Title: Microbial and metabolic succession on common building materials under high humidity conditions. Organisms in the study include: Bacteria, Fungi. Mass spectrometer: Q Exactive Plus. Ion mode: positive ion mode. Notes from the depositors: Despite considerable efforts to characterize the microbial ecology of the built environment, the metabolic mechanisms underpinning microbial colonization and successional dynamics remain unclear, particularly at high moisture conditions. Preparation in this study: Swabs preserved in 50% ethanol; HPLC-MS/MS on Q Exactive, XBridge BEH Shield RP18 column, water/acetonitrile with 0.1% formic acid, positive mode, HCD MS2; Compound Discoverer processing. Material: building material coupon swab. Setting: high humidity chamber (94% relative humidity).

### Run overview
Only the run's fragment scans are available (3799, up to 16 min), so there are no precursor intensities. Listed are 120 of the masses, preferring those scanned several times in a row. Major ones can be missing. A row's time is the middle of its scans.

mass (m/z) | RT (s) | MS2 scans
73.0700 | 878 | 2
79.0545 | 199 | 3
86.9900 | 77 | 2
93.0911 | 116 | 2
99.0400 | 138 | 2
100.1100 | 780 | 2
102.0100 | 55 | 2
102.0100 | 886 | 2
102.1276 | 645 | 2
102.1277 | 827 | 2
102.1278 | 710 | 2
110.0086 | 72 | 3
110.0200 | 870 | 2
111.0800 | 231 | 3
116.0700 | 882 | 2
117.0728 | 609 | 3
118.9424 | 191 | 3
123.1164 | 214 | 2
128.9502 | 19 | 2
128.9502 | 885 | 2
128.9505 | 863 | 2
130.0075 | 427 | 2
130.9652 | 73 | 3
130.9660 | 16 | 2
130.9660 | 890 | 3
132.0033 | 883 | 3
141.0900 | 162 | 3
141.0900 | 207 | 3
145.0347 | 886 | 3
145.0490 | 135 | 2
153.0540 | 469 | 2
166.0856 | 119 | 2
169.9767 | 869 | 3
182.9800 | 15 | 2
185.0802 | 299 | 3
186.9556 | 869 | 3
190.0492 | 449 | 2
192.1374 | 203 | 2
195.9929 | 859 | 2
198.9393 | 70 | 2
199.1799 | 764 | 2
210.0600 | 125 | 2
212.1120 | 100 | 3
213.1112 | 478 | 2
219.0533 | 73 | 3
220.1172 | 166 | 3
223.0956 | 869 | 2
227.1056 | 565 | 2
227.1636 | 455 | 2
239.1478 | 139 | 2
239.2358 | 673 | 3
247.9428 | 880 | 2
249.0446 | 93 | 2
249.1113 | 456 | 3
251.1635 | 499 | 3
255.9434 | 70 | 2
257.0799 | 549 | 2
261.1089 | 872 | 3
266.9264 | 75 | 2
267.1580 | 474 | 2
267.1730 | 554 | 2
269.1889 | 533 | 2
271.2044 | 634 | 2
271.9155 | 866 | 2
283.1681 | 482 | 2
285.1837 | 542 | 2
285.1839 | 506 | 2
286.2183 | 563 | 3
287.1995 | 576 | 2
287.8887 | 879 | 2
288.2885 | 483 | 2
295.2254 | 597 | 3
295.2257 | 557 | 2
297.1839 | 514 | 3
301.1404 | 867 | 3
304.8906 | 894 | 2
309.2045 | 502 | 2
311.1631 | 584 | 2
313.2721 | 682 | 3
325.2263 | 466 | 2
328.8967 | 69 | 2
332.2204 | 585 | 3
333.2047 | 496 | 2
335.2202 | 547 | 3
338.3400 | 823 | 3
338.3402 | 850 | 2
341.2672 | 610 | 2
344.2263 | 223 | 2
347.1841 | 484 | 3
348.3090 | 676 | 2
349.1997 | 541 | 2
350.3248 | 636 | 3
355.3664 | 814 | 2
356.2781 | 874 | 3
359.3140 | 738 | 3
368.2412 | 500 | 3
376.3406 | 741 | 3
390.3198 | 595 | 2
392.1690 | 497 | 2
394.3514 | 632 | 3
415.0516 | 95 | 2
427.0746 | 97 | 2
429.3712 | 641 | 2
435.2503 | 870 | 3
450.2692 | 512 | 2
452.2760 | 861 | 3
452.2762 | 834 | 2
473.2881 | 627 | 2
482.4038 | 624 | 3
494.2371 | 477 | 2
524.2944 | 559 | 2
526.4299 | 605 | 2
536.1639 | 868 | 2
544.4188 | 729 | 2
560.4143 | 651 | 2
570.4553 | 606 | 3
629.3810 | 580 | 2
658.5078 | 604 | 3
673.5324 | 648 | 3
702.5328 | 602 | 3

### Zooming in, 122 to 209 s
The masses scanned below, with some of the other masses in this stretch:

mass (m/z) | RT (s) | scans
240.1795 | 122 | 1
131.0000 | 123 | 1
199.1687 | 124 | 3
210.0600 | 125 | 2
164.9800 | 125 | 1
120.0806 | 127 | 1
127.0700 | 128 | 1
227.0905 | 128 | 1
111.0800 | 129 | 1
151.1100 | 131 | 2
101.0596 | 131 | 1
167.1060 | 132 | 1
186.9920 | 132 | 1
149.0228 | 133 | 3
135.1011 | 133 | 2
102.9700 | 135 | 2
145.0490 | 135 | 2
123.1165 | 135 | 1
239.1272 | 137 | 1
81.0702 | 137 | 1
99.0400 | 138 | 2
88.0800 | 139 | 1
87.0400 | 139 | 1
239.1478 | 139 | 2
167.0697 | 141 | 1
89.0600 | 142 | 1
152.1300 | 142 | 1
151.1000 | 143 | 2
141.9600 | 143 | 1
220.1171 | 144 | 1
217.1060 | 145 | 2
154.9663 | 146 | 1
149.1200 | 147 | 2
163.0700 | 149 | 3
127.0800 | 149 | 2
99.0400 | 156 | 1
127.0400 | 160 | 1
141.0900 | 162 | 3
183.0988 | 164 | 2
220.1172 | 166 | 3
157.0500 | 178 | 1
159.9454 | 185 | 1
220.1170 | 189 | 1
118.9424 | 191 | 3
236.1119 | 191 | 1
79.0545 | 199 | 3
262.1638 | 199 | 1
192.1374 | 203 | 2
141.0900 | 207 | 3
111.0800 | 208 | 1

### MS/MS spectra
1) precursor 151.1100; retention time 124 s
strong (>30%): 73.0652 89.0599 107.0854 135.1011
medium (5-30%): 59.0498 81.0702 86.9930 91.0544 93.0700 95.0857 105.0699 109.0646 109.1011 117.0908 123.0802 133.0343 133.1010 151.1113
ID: Composition C10H15O+; not identified further. Estimated probability 0.92.
Annotated peaks: m/z 59.0498 C3H7O+ loss of C7H8 | m/z 73.0652 C4H9O+ loss of C6H6 | m/z 81.0702 C6H9+ loss of C4H6O | m/z 91.0544 C7H7+ loss of C3H8O | m/z 93.0700 C7H9+ loss of C3H6O | m/z 95.0857 C7H11+ loss of C3H4O | m/z 105.0699 C8H9+ loss of C2H6O | m/z 107.0854 C8H11+ loss of C2H4O | m/z 109.0646 C7H9O+ loss of C3H6 | m/z 109.1011 C8H13+ loss of C2H2O | m/z 123.0802 C8H11O+ loss of C2H4 | m/z 133.1010 C10H13+ loss of H2O | m/z 151.1113 precursor

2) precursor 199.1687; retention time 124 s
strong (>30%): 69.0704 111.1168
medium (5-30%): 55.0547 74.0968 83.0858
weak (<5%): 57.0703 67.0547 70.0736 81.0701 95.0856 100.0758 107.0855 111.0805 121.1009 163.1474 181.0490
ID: Composition C12H23O2+; not identified further. Estimated probability 1.00.
Annotated peaks: m/z 55.0547 C4H7+ loss of C8H16O2 | m/z 67.0547 C5H7+ loss of C7H16O2 | m/z 69.0704 C5H9+ loss of C7H14O2 | m/z 83.0858 C6H11+ loss of C6H12O2 | m/z 95.0856 C7H11+ loss of C5H12O2 | m/z 111.1168 C8H15+ loss of C4H8O2 | m/z 121.1009 C9H13+

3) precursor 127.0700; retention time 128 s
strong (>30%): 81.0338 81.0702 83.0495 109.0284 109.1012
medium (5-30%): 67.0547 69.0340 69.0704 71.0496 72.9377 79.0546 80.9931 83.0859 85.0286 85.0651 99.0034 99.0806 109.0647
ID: No annotation.

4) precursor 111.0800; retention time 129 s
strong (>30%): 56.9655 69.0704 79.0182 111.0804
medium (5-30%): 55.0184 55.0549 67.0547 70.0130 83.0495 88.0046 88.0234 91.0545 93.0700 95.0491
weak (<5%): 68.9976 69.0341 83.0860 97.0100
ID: Composition C7H11O+; not identified further. Estimated probability 0.99.
Annotated peaks: m/z 55.0184 C3H3O+ loss of C4H8 | m/z 55.0549 C4H7+ loss of C3H4O | m/z 67.0547 C5H7+ loss of C2H4O | m/z 69.0341 C4H5O+ loss of C3H6 | m/z 69.0704 C5H9+ loss of C2H2O | m/z 83.0495 C5H7O+ loss of C2H4 | m/z 83.0860 C6H11+ loss of CO | m/z 93.0700 C7H9+ loss of H2O | m/z 95.0491 C6H7O+ loss of CH4 | m/z 111.0804 precursor

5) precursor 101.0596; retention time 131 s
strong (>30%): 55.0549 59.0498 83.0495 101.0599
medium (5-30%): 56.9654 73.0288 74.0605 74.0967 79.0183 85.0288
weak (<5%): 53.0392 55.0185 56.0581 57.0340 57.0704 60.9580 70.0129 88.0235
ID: Ion C5H9O2+, likely [M+H]+ of C5H8O2; structure open. Estimated probability 0.99.
Annotated peaks: m/z 53.0392 C4H5+ loss of CH4O2 | m/z 55.0549 C4H7+ loss of CH2O2 | m/z 59.0498 C3H7O+ loss of C2H2O | m/z 73.0288 C3H5O2+ loss of C2H4 | m/z 83.0495 C5H7O+ loss of H2O | m/z 85.0288 C4H5O2+ loss of CH4 | m/z 101.0599 precursor
Candidates for C5H8O2 [M+H]+, with the chance of each: 0.35 Acetylacetone, CC(=O)CC(C)=O | 0.10 4-Oxopentanal, CC(=O)CCC=O | 0.09 Glutaraldehyde, O=CCCCC=O | 0.46 none of these

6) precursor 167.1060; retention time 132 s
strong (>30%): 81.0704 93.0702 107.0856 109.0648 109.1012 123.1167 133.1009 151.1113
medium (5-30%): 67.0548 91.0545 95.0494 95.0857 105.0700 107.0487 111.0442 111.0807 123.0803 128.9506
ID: Ion C10H15O2+, likely [M+H]+ of C10H14O2; structure open. Estimated probability 0.76.
Annotated peaks: m/z 67.0548 C5H7+ loss of C5H8O2 | m/z 81.0704 C6H9+ loss of C4H6O2 | m/z 91.0545 C7H7+ loss of C3H8O2 | m/z 93.0702 C7H9+ loss of C3H6O2 | m/z 95.0494 C6H7O+ loss of C4H8O | m/z 95.0857 C7H11+ loss of C3H4O2 | m/z 105.0700 C8H9+ loss of C2H6O2 | m/z 107.0487 C7H7O+ loss of C3H8O | m/z 107.0856 C8H11+ loss of C2H4O2 | m/z 109.0648 C7H9O+ loss of C3H6O | m/z 109.1012 C8H13+ loss of C2H2O2 | m/z 111.0442 C6H7O2+ loss of C4H8 | m/z 111.0807 C7H11O+ loss of C3H4O | m/z 123.0803 C8H11O+ loss of C2H4O | m/z 123.1167 C9H15+ loss of CO2
Candidates for C10H14O2 [M+H]+, with the chance of each: 0.07 Nepetalactone, CC1=COC(=O)C2C(C)CCC12 | 0.04 Wine lactone, CC1=CC2OC(=O)C(C)C2CC1 | 0.89 none of these

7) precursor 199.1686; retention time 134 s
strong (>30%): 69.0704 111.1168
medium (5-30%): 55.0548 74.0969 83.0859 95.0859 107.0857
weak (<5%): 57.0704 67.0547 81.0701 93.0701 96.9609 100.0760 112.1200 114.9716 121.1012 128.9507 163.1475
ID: Composition C12H23O2+; not identified further. Estimated probability 1.00.
Annotated peaks: m/z 55.0548 C4H7+ loss of C8H16O2 | m/z 69.0704 C5H9+ loss of C7H14O2 | m/z 83.0859 C6H11+ loss of C6H12O2 | m/z 93.0701 C7H9+ | m/z 95.0859 C7H11+ loss of C5H12O2 | m/z 107.0857 C8H11+ | m/z 111.1168 C8H15+ loss of C4H8O2

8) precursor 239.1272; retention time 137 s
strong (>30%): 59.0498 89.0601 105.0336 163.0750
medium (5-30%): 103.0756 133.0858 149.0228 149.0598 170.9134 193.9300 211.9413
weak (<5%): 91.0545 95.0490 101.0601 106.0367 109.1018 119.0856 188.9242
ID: Ion C13H19O4+, likely [M+H]+ of C13H18O4; structure open. Estimated probability 0.97.
Annotated peaks: m/z 59.0498 C3H7O+ loss of C10H12O3 | m/z 89.0601 C4H9O2+ loss of C9H10O2 | m/z 103.0756 C5H11O2+ loss of C8H8O2 | m/z 105.0336 C7H5O+ loss of C6H14O3 | m/z 119.0856 C9H11+ loss of C4H8O4 | m/z 133.0858 C6H13O3+ loss of C7H6O | m/z 149.0598 C9H9O2+ loss of C4H10O2 | m/z 163.0750 C10H11O2+ loss of C3H8O2
Candidates for C13H18O4 [M+H]+, with the chance of each: 0.14 2-[2-(2-methoxyethoxy)ethoxy]-1-phenylethanone, COCCOCCOCC(=O)c1ccccc1 | 0.09 1-(2-hydroxypropoxy)propan-2-yl benzoate, CC(O)COCC(C)OC(=O)c1ccccc1 | 0.77 none of these

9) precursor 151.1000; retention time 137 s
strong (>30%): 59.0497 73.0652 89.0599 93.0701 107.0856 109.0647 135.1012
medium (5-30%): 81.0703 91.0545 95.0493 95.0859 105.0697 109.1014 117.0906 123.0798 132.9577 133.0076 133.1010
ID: By mass alone: 109.1014 C8H13+, 107.0856 C8H11+, 105.0697 C8H9+, 95.0859 C7H11+, 95.0493 C6H7O+, 93.0701 C7H9+, 91.0545 C7H7+, 81.0703 C6H9+.

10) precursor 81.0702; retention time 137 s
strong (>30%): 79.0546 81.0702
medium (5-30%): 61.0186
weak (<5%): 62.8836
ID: Composition C6H9+; not identified further. A better scan would help confirm this.

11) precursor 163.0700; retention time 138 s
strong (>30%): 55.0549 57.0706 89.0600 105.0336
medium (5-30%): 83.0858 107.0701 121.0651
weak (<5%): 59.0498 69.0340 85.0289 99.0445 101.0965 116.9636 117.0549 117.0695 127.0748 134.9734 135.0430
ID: By mass alone: 107.0701 C4H11O3+, 89.0600 C4H9O2+. Commonly read as 89.0600 (polyethylene glycol unit), though other structures fit.

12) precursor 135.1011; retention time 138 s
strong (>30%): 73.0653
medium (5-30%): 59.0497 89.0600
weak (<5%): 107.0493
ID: Likely 2-(2-Ethoxyethoxy)ethanol, CCOCCOCCO (C6H14O3, [M+H]+). Estimated probability 0.80.
Annotated peaks: m/z 59.0497 C3H7O+ loss of C3H8O2 | m/z 73.0653 C4H9O+ (piece *CCOCC) | m/z 89.0600 C4H9O2+ loss of C2H6O
Candidates for C6H14O3 [M+H]+, with the chance of each: 0.80 2-(2-Ethoxyethoxy)ethanol, CCOCCOCCO | 0.20 none of these

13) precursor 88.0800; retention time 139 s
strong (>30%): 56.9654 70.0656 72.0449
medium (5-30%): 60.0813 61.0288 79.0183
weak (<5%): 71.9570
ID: No annotation.

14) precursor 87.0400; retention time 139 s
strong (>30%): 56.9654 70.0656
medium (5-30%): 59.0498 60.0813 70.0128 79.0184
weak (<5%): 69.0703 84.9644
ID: Unassigned.

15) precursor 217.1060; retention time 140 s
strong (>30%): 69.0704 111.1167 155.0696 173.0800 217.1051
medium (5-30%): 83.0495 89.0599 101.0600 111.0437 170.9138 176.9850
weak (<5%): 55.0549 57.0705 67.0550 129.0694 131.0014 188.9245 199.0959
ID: Ion C10H17O5+, likely [M+H]+ of C10H16O5; structure open. Estimated probability 0.87.
Annotated peaks: m/z 55.0549 C4H7+ loss of C6H10O5 | m/z 57.0705 C4H9+ loss of C6H8O5 | m/z 67.0550 C5H7+ loss of C5H10O5 | m/z 69.0704 C5H9+ loss of C5H8O5 | m/z 83.0495 C5H7O+ loss of C5H10O4 | m/z 89.0599 C4H9O2+ loss of C6H8O3 | m/z 101.0600 C5H9O2+ loss of C5H8O3 | m/z 111.0437 C6H7O2+ loss of C4H10O3 | m/z 111.1167 C8H15+ loss of C2H2O5 | m/z 155.0696 C8H11O3+ loss of C2H6O2 | m/z 173.0800 C8H13O4+ loss of C2H4O | m/z 217.1051 precursor

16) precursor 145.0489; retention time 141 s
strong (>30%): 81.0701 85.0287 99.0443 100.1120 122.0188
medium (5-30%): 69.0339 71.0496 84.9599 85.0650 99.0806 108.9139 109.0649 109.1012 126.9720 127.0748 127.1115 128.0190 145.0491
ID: Composition C6H9O4+; not identified further. Much of the strong signal is not assigned to this ion.

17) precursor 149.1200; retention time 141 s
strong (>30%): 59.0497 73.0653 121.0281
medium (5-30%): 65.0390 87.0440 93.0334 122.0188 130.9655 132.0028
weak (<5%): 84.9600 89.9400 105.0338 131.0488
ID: No confident match or formula.

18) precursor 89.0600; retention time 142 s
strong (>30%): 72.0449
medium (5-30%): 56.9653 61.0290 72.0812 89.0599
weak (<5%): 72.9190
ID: Composition C4H9O2+; not identified further. A better scan would help confirm this. Much of the strong signal is not assigned to this ion.

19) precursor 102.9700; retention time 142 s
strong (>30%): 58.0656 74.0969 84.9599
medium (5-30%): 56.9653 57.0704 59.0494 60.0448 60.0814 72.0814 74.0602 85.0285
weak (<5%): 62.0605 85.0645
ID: Losses from the precursor: H2O to 84.9599, CH2O2 to 56.9653.

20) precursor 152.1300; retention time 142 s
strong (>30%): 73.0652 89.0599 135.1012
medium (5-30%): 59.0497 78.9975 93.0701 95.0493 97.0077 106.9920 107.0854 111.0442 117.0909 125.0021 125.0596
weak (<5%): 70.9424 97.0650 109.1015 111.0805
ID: By mass alone: 107.0854 C8H11+, 93.0701 C7H9+.

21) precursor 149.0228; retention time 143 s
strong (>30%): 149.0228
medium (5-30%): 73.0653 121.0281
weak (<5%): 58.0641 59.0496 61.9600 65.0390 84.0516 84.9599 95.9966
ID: Composition C8H5O3+; not identified further.

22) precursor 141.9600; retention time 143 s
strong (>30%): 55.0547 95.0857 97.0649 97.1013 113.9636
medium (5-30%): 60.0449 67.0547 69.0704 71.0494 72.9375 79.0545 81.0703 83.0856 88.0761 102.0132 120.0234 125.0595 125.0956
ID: Unassigned.

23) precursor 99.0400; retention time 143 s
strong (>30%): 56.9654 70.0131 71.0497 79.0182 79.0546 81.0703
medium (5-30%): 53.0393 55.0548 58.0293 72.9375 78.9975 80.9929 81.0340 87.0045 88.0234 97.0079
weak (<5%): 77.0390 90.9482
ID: Unknown.

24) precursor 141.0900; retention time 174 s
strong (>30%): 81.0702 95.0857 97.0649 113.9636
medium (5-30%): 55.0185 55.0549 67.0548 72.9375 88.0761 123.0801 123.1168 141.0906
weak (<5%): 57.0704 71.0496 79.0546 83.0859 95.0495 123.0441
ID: Composition C8H13O2+; not identified further. Estimated probability 1.00.
Annotated peaks: m/z 55.0185 C3H3O+ loss of C5H10O | m/z 55.0549 C4H7+ loss of C4H6O2 | m/z 67.0548 C5H7+ loss of C3H6O2 | m/z 71.0496 C4H7O+ loss of C4H6O | m/z 79.0546 C6H7+ loss of C2H6O2 | m/z 81.0702 C6H9+ loss of C2H4O2 | m/z 83.0859 C6H11+ loss of C2H2O2 | m/z 95.0495 C6H7O+ loss of C2H6O | m/z 95.0857 C7H11+ loss of CH2O2 | m/z 97.0649 C6H9O+ loss of C2H4O | m/z 123.0801 C8H11O+ loss of H2O | m/z 141.0906 precursor

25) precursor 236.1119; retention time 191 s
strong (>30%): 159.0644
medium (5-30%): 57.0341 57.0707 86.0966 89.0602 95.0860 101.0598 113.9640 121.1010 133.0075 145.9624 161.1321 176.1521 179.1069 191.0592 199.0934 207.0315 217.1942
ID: Composition C9H18NO6+; not identified further. Estimated probability 0.93.
Annotated peaks: m/z 57.0341 C3H5O+ loss of C6H13NO5 | m/z 57.0707 C4H9+ loss of C5H9NO6 | m/z 89.0602 C4H9O2+ loss of C5H9NO4 | m/z 95.0860 C7H11+ loss of C2H7NO6 | m/z 101.0598 C5H9O2+ loss of C4H9NO4 | m/z 159.0644 C7H11O4+ loss of C2H7NO2
Candidates for C9H14O6 [M+NH4]+, with the chance of each: 0.39 triacetin, CC(=O)OCC(COC(C)=O)OC(C)=O | 0.61 none of these

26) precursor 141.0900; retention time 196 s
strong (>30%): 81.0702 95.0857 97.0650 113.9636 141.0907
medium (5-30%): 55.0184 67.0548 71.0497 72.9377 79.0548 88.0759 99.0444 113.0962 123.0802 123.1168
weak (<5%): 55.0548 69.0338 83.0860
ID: Composition C8H13O2+; not identified further. Estimated probability 1.00.
Annotated peaks: m/z 55.0184 C3H3O+ loss of C5H10O | m/z 55.0548 C4H7+ loss of C4H6O2 | m/z 67.0548 C5H7+ loss of C3H6O2 | m/z 69.0338 C4H5O+ loss of C4H8O | m/z 71.0497 C4H7O+ loss of C4H6O | m/z 79.0548 C6H7+ loss of C2H6O2 | m/z 81.0702 C6H9+ loss of C2H4O2 | m/z 83.0860 C6H11+ loss of C2H2O2 | m/z 95.0857 C7H11+ loss of CH2O2 | m/z 97.0650 C6H9O+ loss of C2H4O | m/z 99.0444 C5H7O2+ loss of C3H6 | m/z 113.0962 C7H13O+ loss of CO | m/z 123.0802 C8H11O+ loss of H2O | m/z 141.0907 precursor

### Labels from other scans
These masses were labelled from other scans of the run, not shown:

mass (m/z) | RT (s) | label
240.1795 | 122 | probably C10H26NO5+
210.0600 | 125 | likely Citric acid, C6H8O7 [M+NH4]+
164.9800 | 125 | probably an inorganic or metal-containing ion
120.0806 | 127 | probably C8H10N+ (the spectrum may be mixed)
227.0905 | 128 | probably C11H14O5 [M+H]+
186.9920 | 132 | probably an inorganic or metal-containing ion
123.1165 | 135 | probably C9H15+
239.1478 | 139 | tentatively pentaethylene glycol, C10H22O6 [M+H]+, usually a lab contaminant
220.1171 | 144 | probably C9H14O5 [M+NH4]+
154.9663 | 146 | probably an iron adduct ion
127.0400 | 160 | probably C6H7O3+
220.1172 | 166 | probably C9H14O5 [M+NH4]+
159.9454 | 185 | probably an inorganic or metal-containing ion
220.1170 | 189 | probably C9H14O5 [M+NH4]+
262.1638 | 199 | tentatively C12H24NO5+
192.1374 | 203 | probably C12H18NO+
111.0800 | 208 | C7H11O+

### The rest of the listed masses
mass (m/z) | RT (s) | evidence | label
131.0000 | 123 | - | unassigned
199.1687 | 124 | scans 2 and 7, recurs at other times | C12H23O2+ (perhaps background, or a peak's tail)
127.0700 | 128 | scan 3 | unassigned
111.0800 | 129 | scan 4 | C7H11O+
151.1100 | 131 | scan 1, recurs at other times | C10H15O+ (perhaps background, or a peak's tail)
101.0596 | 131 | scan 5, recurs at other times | probably C5H8O2 [M+H]+ (perhaps background, or a peak's tail)
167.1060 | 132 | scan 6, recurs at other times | probably C10H14O2 [M+H]+ (perhaps background, or a peak's tail)
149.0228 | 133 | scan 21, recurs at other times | probably C8H5O3+ (perhaps background, or a peak's tail)
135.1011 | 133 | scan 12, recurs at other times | likely 2-(2-Ethoxyethoxy)ethanol, C6H14O3 [M+H]+, usually a lab contaminant (perhaps background, or a peak's tail)
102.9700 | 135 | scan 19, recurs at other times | unassigned (perhaps background, or a peak's tail)
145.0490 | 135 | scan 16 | probably C6H9O4+ (the spectrum may be mixed)
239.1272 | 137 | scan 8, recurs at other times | probably C13H18O4 [M+H]+ (perhaps background, or a peak's tail)
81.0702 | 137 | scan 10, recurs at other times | probably C6H9+ (perhaps background, or a peak's tail)
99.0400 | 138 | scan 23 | unassigned
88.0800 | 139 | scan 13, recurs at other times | unassigned (perhaps background, or a peak's tail)
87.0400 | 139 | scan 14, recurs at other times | unassigned (perhaps background, or a peak's tail)
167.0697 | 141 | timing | probably [M+H-2H2O]+ of the molecule that gives 220.1171 (C9H14O5)
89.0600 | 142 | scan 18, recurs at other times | probably C4H9O2+ (the spectrum may be mixed) (perhaps background, or a peak's tail)
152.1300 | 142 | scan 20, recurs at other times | unassigned (perhaps background, or a peak's tail)
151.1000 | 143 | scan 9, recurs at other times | unassigned (perhaps background, or a peak's tail)
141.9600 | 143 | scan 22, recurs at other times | unassigned (perhaps background, or a peak's tail)
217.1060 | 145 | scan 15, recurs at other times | probably C10H16O5 [M+H]+ (perhaps background, or a peak's tail)
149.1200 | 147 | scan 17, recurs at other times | unassigned (perhaps background, or a peak's tail)
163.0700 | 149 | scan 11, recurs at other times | unassigned (perhaps background, or a peak's tail)
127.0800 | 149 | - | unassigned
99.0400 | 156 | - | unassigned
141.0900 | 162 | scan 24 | C8H13O2+
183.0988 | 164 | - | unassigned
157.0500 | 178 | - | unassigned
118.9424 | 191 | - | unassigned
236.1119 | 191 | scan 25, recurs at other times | C9H18NO6+ (perhaps background, or a peak's tail)
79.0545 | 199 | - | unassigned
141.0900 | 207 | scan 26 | C8H13O2+

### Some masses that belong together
- At 144 s, 2 masses probably come from one molecule, C9H14O5: 220.1171 [M+NH4]+ and 167.0697 [M+H-2H2O]+.